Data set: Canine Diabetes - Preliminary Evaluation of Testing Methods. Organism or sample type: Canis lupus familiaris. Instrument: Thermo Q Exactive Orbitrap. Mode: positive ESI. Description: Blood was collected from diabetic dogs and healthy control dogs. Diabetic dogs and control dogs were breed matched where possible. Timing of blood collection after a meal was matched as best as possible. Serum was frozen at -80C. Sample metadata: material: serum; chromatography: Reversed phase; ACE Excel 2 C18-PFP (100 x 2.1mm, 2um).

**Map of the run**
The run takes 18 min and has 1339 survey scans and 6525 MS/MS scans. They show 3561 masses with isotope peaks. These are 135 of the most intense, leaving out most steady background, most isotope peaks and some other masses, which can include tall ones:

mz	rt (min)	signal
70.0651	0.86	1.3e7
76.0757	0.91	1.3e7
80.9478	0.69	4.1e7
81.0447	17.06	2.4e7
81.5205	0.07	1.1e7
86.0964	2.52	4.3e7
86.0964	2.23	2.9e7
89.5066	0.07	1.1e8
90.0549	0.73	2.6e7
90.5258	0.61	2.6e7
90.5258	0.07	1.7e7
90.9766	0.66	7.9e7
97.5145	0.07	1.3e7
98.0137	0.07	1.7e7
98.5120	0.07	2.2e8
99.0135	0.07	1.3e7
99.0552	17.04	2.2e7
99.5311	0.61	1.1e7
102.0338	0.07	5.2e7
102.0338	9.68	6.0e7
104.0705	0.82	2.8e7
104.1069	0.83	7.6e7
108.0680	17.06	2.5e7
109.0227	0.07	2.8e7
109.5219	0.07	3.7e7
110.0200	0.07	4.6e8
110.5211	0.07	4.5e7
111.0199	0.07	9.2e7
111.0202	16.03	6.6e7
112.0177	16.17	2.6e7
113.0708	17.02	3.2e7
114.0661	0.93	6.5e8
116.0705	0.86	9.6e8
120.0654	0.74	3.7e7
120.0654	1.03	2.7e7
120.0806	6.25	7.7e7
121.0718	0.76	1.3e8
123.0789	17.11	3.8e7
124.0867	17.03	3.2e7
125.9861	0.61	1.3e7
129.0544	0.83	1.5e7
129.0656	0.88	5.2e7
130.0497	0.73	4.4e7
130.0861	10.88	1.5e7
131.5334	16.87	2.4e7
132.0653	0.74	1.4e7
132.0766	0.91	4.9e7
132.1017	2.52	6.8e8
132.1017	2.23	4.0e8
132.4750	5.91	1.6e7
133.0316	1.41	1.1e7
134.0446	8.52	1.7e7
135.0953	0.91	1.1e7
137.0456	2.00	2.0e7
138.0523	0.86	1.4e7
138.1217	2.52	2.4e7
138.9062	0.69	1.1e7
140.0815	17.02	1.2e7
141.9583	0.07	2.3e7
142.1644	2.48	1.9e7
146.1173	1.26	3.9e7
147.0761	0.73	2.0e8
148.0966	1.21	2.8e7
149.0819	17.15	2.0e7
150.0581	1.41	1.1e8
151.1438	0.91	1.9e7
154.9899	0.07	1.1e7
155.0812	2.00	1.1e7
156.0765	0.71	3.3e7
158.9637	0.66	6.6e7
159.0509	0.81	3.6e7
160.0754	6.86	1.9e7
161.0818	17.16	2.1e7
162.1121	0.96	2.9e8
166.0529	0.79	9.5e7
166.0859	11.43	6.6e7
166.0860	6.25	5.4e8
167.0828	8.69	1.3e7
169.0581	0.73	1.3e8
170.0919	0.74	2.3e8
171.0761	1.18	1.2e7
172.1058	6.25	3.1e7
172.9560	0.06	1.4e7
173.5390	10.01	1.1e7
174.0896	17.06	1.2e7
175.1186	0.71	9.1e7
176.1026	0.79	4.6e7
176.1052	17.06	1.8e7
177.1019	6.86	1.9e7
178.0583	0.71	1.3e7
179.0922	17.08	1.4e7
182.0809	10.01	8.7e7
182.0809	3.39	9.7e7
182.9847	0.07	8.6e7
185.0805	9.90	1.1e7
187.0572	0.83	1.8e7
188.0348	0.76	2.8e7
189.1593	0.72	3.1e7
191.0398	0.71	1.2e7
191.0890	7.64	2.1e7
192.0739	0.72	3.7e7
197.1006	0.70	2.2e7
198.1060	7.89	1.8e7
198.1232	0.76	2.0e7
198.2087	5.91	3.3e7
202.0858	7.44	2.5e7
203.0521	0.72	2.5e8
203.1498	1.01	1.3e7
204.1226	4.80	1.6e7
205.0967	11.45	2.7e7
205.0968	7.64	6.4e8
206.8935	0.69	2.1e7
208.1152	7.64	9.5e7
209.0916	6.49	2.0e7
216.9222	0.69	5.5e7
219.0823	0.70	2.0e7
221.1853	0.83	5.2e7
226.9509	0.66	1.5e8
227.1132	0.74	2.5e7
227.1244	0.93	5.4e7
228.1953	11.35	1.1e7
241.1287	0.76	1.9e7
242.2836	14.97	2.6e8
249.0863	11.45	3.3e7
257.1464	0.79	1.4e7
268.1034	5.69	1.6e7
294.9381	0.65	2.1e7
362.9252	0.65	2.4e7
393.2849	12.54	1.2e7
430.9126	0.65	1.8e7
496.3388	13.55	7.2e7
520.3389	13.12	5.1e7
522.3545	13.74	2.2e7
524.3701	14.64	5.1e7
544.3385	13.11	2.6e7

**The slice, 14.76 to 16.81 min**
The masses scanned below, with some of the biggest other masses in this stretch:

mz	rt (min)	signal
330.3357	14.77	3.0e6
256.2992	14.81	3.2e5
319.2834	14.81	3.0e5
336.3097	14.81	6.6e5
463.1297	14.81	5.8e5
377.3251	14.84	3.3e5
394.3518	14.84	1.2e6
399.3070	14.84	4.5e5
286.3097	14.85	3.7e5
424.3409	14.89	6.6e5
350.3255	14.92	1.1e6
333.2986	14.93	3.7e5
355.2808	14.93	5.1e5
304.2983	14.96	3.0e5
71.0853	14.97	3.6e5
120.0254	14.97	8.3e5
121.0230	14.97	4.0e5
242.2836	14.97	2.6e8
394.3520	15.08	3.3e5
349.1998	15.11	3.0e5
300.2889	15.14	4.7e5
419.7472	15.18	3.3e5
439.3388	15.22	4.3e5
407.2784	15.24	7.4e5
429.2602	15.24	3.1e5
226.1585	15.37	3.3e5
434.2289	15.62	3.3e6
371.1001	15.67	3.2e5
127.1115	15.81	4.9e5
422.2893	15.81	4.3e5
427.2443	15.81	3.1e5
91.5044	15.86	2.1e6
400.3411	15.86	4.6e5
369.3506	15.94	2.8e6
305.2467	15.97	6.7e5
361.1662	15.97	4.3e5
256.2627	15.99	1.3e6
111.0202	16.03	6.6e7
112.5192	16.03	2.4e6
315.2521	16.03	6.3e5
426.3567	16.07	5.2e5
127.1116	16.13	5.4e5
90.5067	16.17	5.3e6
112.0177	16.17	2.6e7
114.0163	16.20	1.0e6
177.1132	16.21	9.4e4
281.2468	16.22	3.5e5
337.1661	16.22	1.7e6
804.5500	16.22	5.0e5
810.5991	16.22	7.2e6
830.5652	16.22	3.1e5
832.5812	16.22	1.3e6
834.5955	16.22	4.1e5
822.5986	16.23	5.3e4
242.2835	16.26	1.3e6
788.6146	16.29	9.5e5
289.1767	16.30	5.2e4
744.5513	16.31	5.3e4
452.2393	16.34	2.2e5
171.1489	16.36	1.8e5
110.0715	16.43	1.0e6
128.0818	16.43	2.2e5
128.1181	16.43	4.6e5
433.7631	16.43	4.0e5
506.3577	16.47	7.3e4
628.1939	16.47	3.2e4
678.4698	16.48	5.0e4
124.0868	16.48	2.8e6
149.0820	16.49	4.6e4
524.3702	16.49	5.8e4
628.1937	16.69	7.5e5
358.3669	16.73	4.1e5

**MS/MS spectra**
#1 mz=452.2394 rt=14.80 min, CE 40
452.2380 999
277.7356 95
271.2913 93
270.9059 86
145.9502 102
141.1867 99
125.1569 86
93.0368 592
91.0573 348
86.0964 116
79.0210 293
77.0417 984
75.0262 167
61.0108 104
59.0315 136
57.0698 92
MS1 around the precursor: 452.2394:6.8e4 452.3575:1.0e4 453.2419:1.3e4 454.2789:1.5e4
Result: Candidate ion formulas, none certain: C23H38N3O2S2+ 0.32.

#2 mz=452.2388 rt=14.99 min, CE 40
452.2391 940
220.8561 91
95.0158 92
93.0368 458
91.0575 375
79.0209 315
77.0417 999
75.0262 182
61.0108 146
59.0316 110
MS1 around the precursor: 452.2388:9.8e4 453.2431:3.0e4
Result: Candidate ion formulas, none certain: C23H38N3O2S2+ 0.41.

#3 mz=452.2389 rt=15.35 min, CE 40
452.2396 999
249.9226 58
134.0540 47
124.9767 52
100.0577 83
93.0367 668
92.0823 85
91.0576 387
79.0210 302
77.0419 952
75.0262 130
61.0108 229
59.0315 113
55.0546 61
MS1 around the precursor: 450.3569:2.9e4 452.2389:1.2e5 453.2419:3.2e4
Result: Candidate ion formulas, none certain: C23H38N3O2S2+ 0.14.

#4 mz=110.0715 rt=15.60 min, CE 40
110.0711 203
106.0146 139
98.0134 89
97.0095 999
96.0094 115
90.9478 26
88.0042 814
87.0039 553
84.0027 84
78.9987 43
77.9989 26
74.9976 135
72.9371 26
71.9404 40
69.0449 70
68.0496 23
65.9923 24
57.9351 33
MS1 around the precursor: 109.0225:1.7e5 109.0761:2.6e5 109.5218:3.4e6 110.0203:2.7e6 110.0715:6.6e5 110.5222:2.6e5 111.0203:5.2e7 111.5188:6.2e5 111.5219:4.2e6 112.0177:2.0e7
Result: The ion is C5H8N3+. A better scan would help confirm this. Some main peaks are unassigned, so the spectrum may be mixed. The spectrum may be mixed.

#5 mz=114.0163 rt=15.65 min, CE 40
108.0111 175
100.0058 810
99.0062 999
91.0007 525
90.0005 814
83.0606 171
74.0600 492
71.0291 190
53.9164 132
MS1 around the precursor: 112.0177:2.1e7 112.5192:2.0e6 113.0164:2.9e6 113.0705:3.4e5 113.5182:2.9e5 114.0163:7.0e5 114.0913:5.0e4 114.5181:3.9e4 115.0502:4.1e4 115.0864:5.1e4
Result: No confident match or formula.

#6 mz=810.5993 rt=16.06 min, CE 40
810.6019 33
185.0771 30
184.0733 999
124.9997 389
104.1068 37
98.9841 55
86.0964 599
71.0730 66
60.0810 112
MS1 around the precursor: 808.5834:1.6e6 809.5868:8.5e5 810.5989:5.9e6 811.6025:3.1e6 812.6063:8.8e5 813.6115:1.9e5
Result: PC 38:4, C46H84NO8P, [M+H]+; phosphatidylcholine by its class-specific fragments.
Fragment ions:
  810.6019 precursor
  184.0733 C5H15NO4P+
  124.9997 C2H6O4P+
  98.9841 H4O4P+
  86.0964 C5H12N+
  60.0810 C3H10N+

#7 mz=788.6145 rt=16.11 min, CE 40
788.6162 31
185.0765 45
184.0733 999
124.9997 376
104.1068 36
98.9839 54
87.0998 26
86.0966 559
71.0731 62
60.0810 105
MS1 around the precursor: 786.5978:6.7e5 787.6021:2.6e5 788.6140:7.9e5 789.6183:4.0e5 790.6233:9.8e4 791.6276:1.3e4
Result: phosphatidylcholine; PC 36:1; C44H86NO8P; [M+H]+.
Fragment ions:
  788.6162 precursor
  184.0733 C5H15NO4P+
  124.9997 C2H6O4P+
  98.9839 H4O4P+
  86.0966 C5H12N+
  60.0810 C3H10N+

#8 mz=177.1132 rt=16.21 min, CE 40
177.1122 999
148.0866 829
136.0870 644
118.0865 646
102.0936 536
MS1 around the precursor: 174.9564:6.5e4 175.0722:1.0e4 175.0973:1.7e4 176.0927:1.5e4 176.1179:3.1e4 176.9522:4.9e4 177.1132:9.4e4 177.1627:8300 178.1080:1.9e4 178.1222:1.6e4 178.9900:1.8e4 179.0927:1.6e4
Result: The ion is C9H13N4+.
Fragment ions:
  177.1122 precursor
  148.0866 C8H10N3+ loss of CH3N
  136.0870 C7H10N3+ loss of C2H3N

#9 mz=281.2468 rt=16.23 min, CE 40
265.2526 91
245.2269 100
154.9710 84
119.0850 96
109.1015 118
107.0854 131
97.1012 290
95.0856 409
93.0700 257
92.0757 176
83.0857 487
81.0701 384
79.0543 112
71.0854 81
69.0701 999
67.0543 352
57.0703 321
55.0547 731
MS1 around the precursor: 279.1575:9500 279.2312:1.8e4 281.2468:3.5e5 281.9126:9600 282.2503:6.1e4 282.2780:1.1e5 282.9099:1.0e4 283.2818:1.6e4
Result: The ion is C18H33O2+. Class: Fatty Acyls.
Fragment ions:
  245.2269 C18H29+ loss of 2 H2O
  119.0850 C9H11+
  109.1015 C8H13+ loss of C10H20O2
  107.0854 C8H11+ loss of C10H22O2
  97.1012 C7H13+ loss of C11H20O2
  95.0856 C7H11+ loss of C11H22O2
  93.0700 C7H9+ loss of C11H24O2
  83.0857 C6H11+ loss of C12H22O2
  81.0701 C6H9+
  79.0543 C6H7+
  71.0854 C5H11+
  69.0701 C5H9+
  67.0543 C5H7+
  57.0703 C4H9+
  55.0547 C4H7+

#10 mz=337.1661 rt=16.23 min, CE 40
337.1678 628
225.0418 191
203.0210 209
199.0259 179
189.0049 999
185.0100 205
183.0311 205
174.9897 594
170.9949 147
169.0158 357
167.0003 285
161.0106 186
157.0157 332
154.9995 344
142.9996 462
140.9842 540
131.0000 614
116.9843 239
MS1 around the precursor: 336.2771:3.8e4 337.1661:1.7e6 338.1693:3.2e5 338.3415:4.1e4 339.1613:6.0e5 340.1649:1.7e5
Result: Reads as metal adduct ion.

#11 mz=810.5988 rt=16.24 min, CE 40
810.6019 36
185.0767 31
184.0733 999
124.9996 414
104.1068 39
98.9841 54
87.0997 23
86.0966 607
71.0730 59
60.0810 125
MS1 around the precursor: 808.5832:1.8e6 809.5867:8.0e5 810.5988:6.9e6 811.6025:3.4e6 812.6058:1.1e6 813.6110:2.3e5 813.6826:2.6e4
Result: Lipid: PC 38:4 (C46H84NO8P, [M+H]+). Sum composition; the individual chains are not resolved.
Fragment ions:
  810.6019 precursor
  184.0733 C5H15NO4P+
  124.9996 C2H6O4P+
  98.9841 H4O4P+
  86.0966 C5H12N+
  60.0810 C3H10N+

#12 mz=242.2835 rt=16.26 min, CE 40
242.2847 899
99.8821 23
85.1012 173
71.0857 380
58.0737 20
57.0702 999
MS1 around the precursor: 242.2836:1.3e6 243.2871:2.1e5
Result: The ion is C16H36N+. Class: Organonitrogen compounds.
Fragment ions:
  242.2847 precursor
  85.1012 C6H13+ loss of C10H23N
  71.0857 C5H11+ loss of C11H25N
  57.0702 C4H9+ loss of C12H27N

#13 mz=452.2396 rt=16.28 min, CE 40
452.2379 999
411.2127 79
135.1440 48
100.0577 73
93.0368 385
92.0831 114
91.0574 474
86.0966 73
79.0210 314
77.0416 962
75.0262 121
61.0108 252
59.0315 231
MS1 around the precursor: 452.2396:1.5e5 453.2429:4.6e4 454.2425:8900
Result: Candidate ion formulas, none certain: C23H38N3O2S2+ 0.12.

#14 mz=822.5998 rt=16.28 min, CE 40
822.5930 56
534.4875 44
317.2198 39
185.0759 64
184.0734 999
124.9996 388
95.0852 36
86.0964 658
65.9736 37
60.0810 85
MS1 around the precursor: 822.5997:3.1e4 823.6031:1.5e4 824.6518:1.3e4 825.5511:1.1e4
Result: The ion is C47H85NO8P+. Class: Glycerophospholipids.
Fragment ions:
  822.5930 precursor
  534.4875 C34H64NO3+
  184.0734 C5H15NO4P+
  124.9996 C2H6O4P+
  86.0964 C5H12N+
  60.0810 C3H10N+

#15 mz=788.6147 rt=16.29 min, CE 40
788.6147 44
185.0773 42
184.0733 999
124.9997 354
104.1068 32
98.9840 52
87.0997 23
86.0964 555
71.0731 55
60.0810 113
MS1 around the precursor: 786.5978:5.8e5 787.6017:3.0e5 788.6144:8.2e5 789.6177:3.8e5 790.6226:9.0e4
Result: PC 36:1, C44H86NO8P, [M+H]+; phosphatidylcholine by its class-specific fragments.
Fragment ions:
  788.6147 precursor
  184.0733 C5H15NO4P+
  124.9997 C2H6O4P+
  98.9840 H4O4P+
  86.0964 C5H12N+
  60.0810 C3H10N+

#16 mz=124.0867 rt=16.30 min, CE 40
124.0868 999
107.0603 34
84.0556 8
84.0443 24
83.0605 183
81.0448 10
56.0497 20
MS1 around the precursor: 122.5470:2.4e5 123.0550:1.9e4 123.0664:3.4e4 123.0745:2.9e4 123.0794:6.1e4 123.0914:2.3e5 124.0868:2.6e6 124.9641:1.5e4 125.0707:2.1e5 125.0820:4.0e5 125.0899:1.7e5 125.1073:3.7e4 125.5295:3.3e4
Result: The ion is C6H10N3+.
Fragment ions:
  124.0868 precursor
  107.0603 C6H7N2+ loss of NH3
  84.0556 C3H6N3+ loss of C3H4
  83.0605 C4H7N2+ loss of C2H3N
  81.0448 C4H5N2+ loss of C2H5N
  56.0497 C3H6N+ loss of C3H4N2

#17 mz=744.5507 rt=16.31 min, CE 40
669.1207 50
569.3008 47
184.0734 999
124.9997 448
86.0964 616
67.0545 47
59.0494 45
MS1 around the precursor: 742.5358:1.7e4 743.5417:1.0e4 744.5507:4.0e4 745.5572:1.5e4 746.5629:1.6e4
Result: The ion is C41H79NO8P+.
Fragment ions:
  184.0734 C5H15NO4P+
  124.9997 C2H6O4P+
  86.0964 C5H12N+
  67.0545 C5H7+
  59.0494 C3H7O+

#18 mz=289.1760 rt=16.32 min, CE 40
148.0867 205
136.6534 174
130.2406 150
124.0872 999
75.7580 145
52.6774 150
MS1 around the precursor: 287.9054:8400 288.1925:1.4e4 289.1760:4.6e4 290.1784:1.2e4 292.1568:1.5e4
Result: Likely formula C14H20N6O ([M+H]+, ion C14H21N6O+). A better scan would help confirm this.
Fragment ions:
  148.0867 C8H10N3+ loss of C6H11N3O
  124.0872 C6H10N3+ loss of C8H11N3O

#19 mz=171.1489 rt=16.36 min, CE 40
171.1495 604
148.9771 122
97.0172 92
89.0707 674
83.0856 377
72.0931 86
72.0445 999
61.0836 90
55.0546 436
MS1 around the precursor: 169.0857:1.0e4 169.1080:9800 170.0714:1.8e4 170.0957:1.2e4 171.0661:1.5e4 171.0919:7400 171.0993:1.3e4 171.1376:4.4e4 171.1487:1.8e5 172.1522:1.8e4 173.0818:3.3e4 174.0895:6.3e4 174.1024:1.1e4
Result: Likely formula C9H18N2O ([M+H]+, ion C9H19N2O+).
Fragment ions:
  171.1495 precursor
  89.0707 C3H9N2O+ loss of C6H10
  83.0856 C6H11+ loss of C3H8N2O
  72.0445 C3H6NO+ loss of C6H13N
  55.0546 C4H7+ loss of C5H12N2O
Candidates for C9H18N2O [M+H]+, with the chance of each:
  3-Cyclohexyl-1,1-dimethylurea, CN(C)C(=O)NC1CCCCC1 27%
  other 73%

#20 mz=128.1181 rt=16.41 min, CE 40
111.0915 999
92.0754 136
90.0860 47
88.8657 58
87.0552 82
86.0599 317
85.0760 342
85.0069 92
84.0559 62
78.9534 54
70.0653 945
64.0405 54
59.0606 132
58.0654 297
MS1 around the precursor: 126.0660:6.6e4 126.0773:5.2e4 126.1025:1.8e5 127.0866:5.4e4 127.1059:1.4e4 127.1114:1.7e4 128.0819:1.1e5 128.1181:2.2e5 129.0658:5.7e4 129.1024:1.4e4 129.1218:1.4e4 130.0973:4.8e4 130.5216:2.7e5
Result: Likely formula C6H13N3 ([M+H]+, ion C6H14N3+).
Fragment ions:
  111.0915 C6H11N2+ loss of NH3
  85.0760 C4H9N2+ loss of C2H5N
  84.0559 C3H6N3+ loss of C3H8
  70.0653 C4H8N+ loss of C2H6N2
  59.0606 C2H7N2+ loss of C4H7N
  58.0654 C3H8N+ loss of C3H6N2
Candidates for C6H13N3 [M+H]+, with the chance of each:
  2-(2-methyl-4,5-dihydroimidazol-1-yl)ethanamine, CC1=NCCN1CCN 23%
  (2-methyl-1,4,5,6-tetrahydropyrimidin-6-yl)methanamine, CC1=NCCC(CN)N1 6%
  2,6-dimethyl-1,4,5,6-tetrahydropyrimidin-4-amine, CC1=NC(N)CC(C)N1 4%
  other 67%

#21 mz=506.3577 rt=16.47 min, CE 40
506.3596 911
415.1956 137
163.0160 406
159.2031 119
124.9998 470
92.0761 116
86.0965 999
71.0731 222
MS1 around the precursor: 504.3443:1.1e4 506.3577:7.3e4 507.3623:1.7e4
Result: The ion is C26H53NO6P+. Class: Glycerophospholipids.
Fragment ions:
  506.3596 precursor
  163.0160 C5H8O4P+
  124.9998 C2H6O4P+
  86.0965 C5H12N+

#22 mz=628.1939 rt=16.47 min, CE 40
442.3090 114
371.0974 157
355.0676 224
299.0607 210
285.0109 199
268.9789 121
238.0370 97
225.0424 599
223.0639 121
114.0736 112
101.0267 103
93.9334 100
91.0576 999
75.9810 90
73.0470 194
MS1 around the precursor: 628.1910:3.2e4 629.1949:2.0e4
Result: Reads as siloxane background ion.

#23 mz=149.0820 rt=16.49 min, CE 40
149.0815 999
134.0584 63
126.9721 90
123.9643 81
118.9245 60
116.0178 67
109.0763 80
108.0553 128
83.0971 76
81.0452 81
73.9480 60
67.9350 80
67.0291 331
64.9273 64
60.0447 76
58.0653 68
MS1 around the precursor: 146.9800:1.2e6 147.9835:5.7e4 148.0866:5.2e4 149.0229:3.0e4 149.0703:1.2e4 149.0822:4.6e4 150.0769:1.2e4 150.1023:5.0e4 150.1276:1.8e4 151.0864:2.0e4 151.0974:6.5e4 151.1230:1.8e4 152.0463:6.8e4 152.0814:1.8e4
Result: The ion is C7H9N4+.

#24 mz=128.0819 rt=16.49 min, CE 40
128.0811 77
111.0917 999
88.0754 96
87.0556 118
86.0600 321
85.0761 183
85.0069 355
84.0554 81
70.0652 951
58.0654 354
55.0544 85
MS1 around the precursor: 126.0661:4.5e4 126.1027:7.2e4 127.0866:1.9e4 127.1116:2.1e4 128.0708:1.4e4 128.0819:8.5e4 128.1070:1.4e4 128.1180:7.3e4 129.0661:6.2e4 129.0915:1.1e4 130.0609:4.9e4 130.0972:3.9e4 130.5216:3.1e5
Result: Ion formula probably C5H10N3O+. This spectrum alone may not be enough to confirm it. The spectrum may be mixed.
Fragment ions:
  128.0811 precursor
  88.0754 C4H10NO+ loss of CN2
  87.0556 C3H7N2O+ loss of C2H3N
  86.0600 C4H8NO+ loss of CH2N2
  85.0761 C4H9N2+ loss of HNCO
  84.0554 C3H6N3+ loss of C2H4O
  70.0652 C4H8N+ loss of CH2N2O
  58.0654 C3H8N+ loss of C2H2N2O
  55.0544 C4H7+ loss of CH3N3O
Candidates for C5H9N3O [M+H]+, with the chance of each:
  2-imino-1,5-dimethylimidazolidin-4-one, CC1C(=O)NC(=N)N1C 11%
  other 89%

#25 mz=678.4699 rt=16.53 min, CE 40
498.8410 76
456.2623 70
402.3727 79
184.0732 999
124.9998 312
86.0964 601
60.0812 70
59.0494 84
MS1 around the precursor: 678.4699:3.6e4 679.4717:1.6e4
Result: Likely formula C35H68NO9P ([M+H]+, ion C35H69NO9P+).
Fragment ions:
  402.3727 C27H48NO+
  184.0732 C5H15NO4P+
  124.9998 C2H6O4P+
  86.0964 C5H12N+
  60.0812 C3H10N+
  59.0494 C3H7O+

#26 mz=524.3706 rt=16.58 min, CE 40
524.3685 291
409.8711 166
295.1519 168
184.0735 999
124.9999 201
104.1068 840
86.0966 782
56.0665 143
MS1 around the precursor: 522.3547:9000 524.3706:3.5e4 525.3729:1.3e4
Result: Lipid: LPC 18:0 (C26H54NO7P, [M+H]+).
Fragment ions:
  524.3685 precursor
  184.0735 C5H15NO4P+
  124.9999 C2H6O4P+
  104.1068 C5H14NO+
  86.0966 C5H12N+

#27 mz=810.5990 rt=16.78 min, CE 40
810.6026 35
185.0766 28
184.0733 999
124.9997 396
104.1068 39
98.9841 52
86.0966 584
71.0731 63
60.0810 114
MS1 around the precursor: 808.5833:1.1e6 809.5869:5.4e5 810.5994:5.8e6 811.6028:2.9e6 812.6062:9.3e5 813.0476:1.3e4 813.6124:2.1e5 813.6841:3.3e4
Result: phosphatidylcholine; PC 38:4; C46H84NO8P; [M+H]+.
Fragment ions:
  810.6026 precursor
  184.0733 C5H15NO4P+
  124.9997 C2H6O4P+
  98.9841 H4O4P+
  86.0966 C5H12N+
  60.0810 C3H10N+

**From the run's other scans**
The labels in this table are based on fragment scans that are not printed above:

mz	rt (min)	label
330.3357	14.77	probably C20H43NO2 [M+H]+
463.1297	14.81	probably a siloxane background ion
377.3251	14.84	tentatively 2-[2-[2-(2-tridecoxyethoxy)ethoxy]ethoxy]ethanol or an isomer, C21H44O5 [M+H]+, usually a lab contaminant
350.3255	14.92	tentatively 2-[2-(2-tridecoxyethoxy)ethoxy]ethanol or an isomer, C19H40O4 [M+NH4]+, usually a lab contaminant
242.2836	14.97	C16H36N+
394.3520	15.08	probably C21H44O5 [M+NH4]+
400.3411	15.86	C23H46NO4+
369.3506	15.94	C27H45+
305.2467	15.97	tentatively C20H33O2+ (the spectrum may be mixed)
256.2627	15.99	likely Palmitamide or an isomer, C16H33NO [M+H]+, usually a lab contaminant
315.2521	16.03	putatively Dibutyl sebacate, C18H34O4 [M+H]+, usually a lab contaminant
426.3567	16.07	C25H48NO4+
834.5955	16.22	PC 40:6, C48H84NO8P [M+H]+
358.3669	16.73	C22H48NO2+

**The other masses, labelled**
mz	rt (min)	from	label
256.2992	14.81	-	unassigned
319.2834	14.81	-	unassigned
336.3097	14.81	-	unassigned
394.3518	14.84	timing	probably [M+NH4]+ of the molecule that gives 377.3251 (C21H44O5), usually a lab contaminant
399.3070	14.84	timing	probably [M+Na]+ of the molecule that gives 377.3251 (C21H44O5), usually a lab contaminant
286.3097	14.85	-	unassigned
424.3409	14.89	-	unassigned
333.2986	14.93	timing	probably [M+H]+ of the molecule that gives 350.3255 (tentatively 2-[2-(2-tridecoxyethoxy)ethoxy]ethanol or an isomer), usually a lab contaminant
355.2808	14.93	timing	probably [M+Na]+ of the molecule that gives 350.3255 (tentatively 2-[2-(2-tridecoxyethoxy)ethoxy]ethanol or an isomer), usually a lab contaminant
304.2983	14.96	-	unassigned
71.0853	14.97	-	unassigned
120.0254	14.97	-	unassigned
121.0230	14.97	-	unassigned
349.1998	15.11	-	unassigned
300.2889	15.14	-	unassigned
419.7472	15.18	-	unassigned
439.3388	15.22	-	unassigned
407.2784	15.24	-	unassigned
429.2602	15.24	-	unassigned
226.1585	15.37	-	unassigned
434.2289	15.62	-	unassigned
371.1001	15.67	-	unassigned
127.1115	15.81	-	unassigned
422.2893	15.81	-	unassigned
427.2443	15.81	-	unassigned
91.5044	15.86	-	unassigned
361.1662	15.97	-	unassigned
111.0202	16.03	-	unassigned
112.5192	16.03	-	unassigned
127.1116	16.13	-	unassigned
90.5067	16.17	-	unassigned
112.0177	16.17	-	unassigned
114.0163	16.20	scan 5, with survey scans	probably an isotope peak of 112.0177
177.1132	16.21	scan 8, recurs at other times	C9H13N4+ (perhaps background, or a peak's tail)
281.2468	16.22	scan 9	C18H33O2+
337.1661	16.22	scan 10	probably a metal adduct ion
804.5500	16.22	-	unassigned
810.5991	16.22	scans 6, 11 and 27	PC 38:4, C46H84NO8P [M+H]+
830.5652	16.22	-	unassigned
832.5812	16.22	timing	probably [M+Na]+ of the molecule that gives 810.5991 (PC 38:4)
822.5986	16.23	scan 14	C47H85NO8P+
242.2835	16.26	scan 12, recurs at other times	C16H36N+ (perhaps background, or a peak's tail)
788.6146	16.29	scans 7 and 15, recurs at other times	PC 36:1, C44H86NO8P [M+H]+ (perhaps background, or a peak's tail)
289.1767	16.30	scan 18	probably C14H20N6O [M+H]+
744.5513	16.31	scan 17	C41H79NO8P+
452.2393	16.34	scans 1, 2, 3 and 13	unassigned
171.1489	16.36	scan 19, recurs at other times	probably C9H18N2O [M+H]+ (perhaps background, or a peak's tail)
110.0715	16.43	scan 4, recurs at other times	probably C5H8N3+ (the spectrum may be mixed) (perhaps background, or a peak's tail)
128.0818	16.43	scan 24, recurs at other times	tentatively C5H10N3O+ (the spectrum may be mixed) (perhaps background, or a peak's tail)
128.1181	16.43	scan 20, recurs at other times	probably C6H13N3 [M+H]+ (perhaps background, or a peak's tail)
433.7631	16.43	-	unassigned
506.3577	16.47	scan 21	C26H53NO6P+
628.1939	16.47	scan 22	probably a siloxane background ion
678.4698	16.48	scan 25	probably C35H68NO9P [M+H]+
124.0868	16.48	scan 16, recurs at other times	C6H10N3+ (perhaps background, or a peak's tail)
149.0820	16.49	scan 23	probably C7H9N4+
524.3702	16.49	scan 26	LPC 18:0, C26H54NO7P [M+H]+
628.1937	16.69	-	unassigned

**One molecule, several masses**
- At 14.84 min, 3 masses probably come from one molecule, tentatively 2-[2-[2-(2-tridecoxyethoxy)ethoxy]ethoxy]ethanol or an isomer (C21H44O5), usually a lab contaminant: 377.3251 [M+H]+, 399.3070 [M+Na]+ and 394.3518 [M+NH4]+.
- At 14.92 min, 3 masses probably come from one molecule, tentatively 2-[2-(2-tridecoxyethoxy)ethoxy]ethanol or an isomer (C19H40O4), usually a lab contaminant: 350.3255 [M+NH4]+, 333.2986 [M+H]+ and 355.2808 [M+Na]+.
- At 16.22 min, 2 masses probably come from one molecule, PC 38:4 (C46H84NO8P): 810.5991 [M+H]+ and 832.5812 [M+Na]+.